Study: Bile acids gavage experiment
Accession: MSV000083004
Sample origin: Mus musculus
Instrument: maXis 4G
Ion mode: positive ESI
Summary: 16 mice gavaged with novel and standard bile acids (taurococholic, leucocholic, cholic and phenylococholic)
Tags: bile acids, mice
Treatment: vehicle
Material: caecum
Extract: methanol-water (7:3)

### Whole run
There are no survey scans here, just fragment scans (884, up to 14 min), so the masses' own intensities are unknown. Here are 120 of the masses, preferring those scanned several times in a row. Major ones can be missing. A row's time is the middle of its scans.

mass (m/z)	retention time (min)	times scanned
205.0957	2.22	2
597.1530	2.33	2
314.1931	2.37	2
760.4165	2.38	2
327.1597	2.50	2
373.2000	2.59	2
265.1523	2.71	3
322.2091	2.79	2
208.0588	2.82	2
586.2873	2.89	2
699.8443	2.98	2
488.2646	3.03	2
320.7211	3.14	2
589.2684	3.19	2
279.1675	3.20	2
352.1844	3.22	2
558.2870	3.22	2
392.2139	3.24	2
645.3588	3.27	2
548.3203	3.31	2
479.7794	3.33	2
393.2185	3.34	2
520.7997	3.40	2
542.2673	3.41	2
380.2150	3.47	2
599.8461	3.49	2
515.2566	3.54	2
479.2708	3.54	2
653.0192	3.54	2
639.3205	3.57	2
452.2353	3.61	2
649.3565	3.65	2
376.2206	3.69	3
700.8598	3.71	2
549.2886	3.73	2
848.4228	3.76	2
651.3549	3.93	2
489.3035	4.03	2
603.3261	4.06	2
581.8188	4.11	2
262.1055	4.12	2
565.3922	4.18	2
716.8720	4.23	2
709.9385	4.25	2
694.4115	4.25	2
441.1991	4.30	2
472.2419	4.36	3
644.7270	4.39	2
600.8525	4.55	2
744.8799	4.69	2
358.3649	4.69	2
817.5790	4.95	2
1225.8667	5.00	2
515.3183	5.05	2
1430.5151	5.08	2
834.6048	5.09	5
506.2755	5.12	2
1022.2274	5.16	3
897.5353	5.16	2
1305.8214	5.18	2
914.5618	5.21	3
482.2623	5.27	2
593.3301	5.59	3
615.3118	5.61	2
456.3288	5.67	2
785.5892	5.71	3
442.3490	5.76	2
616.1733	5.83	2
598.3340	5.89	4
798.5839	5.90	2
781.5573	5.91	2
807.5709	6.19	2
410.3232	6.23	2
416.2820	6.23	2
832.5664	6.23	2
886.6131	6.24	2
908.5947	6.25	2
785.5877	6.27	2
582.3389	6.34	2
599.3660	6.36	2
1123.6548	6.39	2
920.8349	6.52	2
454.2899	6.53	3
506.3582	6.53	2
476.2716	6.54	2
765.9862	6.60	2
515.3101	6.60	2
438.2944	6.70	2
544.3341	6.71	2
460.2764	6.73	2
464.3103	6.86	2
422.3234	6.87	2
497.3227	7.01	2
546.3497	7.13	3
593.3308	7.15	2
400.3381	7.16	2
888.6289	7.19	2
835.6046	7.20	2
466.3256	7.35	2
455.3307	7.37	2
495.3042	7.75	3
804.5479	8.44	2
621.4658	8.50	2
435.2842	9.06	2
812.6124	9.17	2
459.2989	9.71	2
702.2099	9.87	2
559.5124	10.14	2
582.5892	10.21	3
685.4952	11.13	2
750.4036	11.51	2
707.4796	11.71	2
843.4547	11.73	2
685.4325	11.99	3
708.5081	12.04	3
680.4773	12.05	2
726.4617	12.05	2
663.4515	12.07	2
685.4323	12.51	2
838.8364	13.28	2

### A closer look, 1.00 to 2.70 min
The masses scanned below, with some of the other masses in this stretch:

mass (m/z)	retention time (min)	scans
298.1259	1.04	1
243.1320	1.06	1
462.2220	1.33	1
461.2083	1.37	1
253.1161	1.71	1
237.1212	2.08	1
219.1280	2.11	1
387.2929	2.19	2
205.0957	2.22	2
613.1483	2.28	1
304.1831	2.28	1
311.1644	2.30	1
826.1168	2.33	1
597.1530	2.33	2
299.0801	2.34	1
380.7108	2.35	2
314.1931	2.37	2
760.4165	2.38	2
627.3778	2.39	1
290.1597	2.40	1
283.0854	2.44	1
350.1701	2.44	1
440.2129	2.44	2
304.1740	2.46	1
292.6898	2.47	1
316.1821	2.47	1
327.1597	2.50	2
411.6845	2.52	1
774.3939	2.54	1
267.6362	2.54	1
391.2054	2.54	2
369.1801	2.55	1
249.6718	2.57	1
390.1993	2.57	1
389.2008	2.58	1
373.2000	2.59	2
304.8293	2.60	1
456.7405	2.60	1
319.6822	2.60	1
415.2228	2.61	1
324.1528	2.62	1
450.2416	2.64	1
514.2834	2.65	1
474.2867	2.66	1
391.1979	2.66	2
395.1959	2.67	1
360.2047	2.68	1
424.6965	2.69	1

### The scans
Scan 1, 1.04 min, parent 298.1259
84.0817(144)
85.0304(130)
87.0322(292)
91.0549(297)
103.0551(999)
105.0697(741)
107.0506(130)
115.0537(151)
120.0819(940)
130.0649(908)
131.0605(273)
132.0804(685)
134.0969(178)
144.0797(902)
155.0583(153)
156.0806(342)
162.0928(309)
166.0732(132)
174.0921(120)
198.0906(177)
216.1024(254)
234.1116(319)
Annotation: Assigned ions: 120.0819 C8H10N+, 103.0551 C8H7+. The ion is C14H20NO6+. (p = 0.93).
Chance of each structure for C14H19NO6 [M+H]+:
  COCC(=O)N(c1c(C)ccc(O)c1CO)C(C)C(=O)O (in silico): 0.12
  other: 0.88

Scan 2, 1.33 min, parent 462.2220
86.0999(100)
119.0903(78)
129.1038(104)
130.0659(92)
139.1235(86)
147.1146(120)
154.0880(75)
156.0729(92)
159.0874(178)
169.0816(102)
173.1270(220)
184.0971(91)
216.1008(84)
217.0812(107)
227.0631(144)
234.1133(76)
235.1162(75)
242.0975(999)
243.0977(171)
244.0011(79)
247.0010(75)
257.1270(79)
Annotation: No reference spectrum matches. Formula: undetermined. Fragments with one fitting formula: 139.1235 C8H15N2+, 130.0659 C9H8N+.

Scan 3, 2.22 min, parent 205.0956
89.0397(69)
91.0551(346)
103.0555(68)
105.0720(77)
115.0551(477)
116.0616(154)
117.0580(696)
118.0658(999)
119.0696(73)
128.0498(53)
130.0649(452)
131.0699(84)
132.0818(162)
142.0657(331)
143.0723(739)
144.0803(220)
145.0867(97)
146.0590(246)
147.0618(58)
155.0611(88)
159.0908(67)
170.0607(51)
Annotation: The precursor loses C2H5NO2 (glycine) to 130.0649. Marker ions: 130.0649 indolylmethyl (quinolinium). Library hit: Tryptophan; C11H12N2O2; [M+H]+; NC(Cc1c[nH]c2ccccc12)C(=O)O. Class: Organoheterocyclic compounds > Indoles and derivatives.

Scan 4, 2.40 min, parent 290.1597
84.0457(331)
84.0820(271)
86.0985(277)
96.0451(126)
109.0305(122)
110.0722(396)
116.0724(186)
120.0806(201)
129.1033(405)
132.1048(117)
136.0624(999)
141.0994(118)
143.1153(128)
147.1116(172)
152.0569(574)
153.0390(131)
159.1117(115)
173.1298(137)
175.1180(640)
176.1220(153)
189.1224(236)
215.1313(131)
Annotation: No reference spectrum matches. Formula: undetermined. Mass differences fit C2H5NO2 to 215.1313. Fragments with one fitting formula: 129.1033 C6H13N2O+, 96.0451 C5H6NO+.

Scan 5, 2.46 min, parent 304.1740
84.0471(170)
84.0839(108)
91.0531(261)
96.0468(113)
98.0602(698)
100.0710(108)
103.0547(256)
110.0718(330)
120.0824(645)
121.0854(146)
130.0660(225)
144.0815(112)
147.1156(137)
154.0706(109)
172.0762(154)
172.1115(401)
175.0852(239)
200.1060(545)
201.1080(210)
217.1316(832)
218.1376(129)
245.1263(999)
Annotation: Fragments: 172.1115 C12H14N+, 110.0718 C5H8N3+, 103.0547 C8H7+, 98.0602 C5H8NO+. Likely N=C(N)NCCCC1NC(=O)C(Cc2ccccc2)NC1=O or a close isomer (C15H21N5O2, [M+H]+). (p = 0.70)

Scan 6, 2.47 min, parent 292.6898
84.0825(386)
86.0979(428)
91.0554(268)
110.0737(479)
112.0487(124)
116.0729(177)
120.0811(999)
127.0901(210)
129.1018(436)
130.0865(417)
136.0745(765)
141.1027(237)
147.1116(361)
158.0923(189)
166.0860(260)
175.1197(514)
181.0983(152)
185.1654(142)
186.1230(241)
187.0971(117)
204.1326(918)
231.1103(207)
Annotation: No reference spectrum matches. Formula: undetermined.

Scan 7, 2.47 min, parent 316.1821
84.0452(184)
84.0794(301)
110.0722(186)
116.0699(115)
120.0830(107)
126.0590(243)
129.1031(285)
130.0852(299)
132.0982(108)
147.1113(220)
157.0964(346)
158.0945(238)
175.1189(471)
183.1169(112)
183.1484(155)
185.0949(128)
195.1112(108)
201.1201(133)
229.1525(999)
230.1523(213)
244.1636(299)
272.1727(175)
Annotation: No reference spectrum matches. Formula: undetermined. Fragments with one fitting formula: 129.1031 C6H13N2O+, 84.0452 C4H6NO+. Commonly read as 84.0452 (glutamate or glutamine fragment), though other structures fit.

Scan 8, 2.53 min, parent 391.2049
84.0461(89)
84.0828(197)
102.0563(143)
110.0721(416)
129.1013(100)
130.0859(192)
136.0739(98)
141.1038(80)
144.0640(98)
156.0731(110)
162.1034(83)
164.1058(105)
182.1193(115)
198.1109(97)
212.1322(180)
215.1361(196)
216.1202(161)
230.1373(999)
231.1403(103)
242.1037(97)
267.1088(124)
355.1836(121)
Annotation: The ion is C17H31N2O8+. This scan alone may not settle the call.

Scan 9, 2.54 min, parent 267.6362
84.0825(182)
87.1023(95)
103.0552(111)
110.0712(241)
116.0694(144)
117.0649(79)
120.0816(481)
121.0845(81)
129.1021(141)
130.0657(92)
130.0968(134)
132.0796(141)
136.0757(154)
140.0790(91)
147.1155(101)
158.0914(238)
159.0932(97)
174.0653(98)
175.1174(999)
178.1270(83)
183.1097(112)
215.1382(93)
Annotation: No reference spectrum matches. Formula: undetermined.

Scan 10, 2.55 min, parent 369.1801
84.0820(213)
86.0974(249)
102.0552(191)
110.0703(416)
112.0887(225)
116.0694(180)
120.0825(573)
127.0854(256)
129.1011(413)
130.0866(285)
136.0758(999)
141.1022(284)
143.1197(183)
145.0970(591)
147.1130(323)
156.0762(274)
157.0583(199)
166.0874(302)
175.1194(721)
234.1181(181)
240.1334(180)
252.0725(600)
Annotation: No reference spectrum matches. Formula: undetermined. Fragments with one fitting formula: 166.0874 C9H12NO2+, 156.0762 C6H10N3O2+, 147.1130 C6H15N2O2+, 145.0970 C6H13N2O2+, 130.0866 C6H12NO2+.

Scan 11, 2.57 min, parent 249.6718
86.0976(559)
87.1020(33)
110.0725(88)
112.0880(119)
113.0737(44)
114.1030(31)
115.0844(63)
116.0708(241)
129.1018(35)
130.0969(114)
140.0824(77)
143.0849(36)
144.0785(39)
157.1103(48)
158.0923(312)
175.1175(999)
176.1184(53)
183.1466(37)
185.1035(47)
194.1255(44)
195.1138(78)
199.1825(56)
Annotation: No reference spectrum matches. Formula: undetermined.

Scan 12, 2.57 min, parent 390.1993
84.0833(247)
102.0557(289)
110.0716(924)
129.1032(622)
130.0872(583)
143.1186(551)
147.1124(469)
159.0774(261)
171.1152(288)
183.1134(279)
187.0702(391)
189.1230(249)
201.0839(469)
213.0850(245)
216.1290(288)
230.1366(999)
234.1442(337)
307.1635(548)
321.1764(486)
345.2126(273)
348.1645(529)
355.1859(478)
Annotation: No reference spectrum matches. Formula: undetermined. Fragments with one fitting formula: 147.1124 C6H15N2O2+, 143.1186 C7H15N2O+, 130.0872 C6H12NO2+, 129.1032 C6H13N2O+, 102.0557 C4H8NO2+.

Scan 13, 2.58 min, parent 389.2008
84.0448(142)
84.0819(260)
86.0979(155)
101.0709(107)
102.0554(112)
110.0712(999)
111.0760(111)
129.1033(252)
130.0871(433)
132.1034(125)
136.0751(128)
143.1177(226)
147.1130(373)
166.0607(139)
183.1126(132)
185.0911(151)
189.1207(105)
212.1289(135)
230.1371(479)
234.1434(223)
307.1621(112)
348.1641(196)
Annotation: Best ion formula, uncertain: C16H29N4O7+. This scan alone may not settle the call. (p = 0.76)

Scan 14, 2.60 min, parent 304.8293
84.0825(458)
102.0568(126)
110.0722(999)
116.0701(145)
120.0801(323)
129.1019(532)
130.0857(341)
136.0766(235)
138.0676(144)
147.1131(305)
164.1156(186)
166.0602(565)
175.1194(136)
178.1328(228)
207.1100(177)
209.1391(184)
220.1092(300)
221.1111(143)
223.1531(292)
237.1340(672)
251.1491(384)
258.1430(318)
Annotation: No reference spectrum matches. Formula: undetermined.

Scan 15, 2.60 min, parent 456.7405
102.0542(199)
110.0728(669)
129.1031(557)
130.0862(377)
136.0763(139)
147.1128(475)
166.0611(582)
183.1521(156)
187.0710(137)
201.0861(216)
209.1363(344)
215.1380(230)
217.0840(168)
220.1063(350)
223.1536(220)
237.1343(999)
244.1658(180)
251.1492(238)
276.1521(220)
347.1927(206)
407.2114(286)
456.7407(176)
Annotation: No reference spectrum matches. Formula: undetermined. Fragments with one fitting formula: 147.1128 C6H15N2O2+, 136.0763 C8H10NO+, 129.1031 C6H13N2O+.

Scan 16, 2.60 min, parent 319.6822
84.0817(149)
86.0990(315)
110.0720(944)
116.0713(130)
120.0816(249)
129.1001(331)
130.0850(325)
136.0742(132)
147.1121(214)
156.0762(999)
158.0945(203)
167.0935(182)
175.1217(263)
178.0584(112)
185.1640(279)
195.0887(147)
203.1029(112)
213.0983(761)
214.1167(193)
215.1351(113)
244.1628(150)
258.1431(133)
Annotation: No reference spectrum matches. Formula: undetermined. Fragments with one fitting formula: 116.0713 C5H10NO2+, 84.0817 C5H10N+.

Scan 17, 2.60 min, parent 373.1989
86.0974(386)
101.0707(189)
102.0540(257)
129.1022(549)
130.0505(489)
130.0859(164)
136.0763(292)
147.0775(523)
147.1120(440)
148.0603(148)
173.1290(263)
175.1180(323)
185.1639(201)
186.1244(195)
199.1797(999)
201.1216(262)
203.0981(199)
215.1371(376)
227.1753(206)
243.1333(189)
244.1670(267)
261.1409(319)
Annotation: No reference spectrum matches. Formula: undetermined. Fragments with one fitting formula: 136.0763 C8H10NO+, 130.0505 C5H8NO3+, 101.0707 C4H9N2O+, 86.0974 C5H12N+. Commonly read as 136.0763 (tyrosine immonium), 86.0974 (leucine or isoleucine immonium), though other structures fit.

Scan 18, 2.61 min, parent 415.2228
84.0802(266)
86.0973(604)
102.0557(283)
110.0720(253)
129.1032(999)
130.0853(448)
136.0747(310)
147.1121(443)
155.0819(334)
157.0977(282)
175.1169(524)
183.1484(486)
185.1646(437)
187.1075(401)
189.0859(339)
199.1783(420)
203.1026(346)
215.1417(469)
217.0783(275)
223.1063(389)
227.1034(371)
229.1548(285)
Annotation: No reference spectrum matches. Formula: undetermined. Fragments with one fitting formula: 155.0819 C7H11N2O2+, 129.1032 C6H13N2O+, 102.0557 C4H8NO2+, 86.0973 C5H12N+, 84.0802 C5H10N+. Commonly read as 86.0973 (leucine or isoleucine immonium), 84.0802 (lysine or pipecolate immonium), though other structures fit.

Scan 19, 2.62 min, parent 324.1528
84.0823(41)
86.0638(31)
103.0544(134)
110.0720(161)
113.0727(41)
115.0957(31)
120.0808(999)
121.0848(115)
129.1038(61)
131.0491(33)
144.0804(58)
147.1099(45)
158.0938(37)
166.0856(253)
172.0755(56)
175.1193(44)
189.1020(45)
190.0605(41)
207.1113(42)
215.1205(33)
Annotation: Likely formula C15H21N3O5 ([M+H]+, ion C15H22N3O5+). (p = 0.92)

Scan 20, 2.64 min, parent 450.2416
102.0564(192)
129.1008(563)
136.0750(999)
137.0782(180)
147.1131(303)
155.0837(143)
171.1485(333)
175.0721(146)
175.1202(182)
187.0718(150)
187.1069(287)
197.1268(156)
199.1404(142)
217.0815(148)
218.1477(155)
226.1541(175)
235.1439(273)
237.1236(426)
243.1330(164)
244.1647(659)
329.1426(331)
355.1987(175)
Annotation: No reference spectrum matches. Formula: undetermined. Fragments with one fitting formula: 147.1131 C6H15N2O2+.

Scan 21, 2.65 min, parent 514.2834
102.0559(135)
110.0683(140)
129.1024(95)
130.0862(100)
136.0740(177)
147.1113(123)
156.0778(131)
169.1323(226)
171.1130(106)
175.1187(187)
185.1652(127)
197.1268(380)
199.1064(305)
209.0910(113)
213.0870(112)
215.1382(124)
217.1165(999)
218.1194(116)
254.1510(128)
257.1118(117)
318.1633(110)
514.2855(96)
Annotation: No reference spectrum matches. Formula: undetermined. Fragments with one fitting formula: 102.0559 C4H8NO2+.

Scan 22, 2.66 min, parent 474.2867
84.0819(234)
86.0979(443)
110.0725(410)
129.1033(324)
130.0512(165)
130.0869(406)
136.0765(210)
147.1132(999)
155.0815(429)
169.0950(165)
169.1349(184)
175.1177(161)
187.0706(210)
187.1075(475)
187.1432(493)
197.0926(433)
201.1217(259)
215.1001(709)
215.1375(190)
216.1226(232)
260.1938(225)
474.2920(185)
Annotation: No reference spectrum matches. Formula: undetermined. Fragments with one fitting formula: 147.1132 C6H15N2O2+, 136.0765 C8H10NO+, 130.0869 C6H12NO2+, 129.1033 C6H13N2O+. Commonly read as 136.0765 (tyrosine immonium), though other structures fit.

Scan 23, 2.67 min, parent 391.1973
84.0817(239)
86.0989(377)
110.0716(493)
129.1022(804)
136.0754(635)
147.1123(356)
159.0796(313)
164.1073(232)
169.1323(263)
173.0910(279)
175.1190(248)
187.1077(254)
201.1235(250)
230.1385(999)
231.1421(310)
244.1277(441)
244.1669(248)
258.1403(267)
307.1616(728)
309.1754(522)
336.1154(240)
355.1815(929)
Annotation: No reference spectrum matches. Formula: undetermined. Fragments with one fitting formula: 147.1123 C6H15N2O2+, 84.0817 C5H10N+. Commonly read as 84.0817 (lysine or pipecolate immonium), though other structures fit.

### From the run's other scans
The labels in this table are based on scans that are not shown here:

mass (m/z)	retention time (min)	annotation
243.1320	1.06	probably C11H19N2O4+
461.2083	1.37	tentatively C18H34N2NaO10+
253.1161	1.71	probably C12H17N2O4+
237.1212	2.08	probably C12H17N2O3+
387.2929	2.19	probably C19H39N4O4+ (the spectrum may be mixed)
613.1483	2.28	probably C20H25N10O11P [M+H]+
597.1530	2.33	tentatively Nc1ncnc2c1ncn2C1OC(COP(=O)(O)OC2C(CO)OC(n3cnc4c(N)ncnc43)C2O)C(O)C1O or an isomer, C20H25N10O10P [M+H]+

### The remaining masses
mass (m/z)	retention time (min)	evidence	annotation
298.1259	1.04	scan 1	C14H20NO6+
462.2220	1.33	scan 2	unlabelled
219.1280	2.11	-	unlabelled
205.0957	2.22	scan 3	putatively Tryptophan, C11H12N2O2 [M+H]+
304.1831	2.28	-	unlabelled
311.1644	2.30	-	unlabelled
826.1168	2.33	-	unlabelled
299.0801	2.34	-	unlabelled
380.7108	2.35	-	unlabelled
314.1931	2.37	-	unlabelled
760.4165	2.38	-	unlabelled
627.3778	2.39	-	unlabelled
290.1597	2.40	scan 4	unlabelled
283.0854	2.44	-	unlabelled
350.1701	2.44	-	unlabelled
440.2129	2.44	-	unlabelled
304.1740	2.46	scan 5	likely N=C(N)NCCCC1NC(=O)C(Cc2ccccc2)NC1=O or an isomer, C15H21N5O2 [M+H]+
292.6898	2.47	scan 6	unlabelled
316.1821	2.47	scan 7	unlabelled
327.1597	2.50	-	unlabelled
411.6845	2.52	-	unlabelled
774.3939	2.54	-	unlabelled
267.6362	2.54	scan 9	unlabelled
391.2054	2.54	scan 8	probably C17H31N2O8+
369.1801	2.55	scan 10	unlabelled
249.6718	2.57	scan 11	unlabelled
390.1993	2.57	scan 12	unlabelled
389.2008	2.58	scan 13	tentatively C16H29N4O7+
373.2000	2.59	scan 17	unlabelled
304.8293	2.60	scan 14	unlabelled
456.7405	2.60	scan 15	unlabelled
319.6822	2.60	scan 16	unlabelled
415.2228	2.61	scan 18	unlabelled
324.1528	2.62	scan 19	probably C15H21N3O5 [M+H]+
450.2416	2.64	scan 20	unlabelled
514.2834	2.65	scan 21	unlabelled
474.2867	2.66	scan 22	unlabelled
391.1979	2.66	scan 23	unlabelled
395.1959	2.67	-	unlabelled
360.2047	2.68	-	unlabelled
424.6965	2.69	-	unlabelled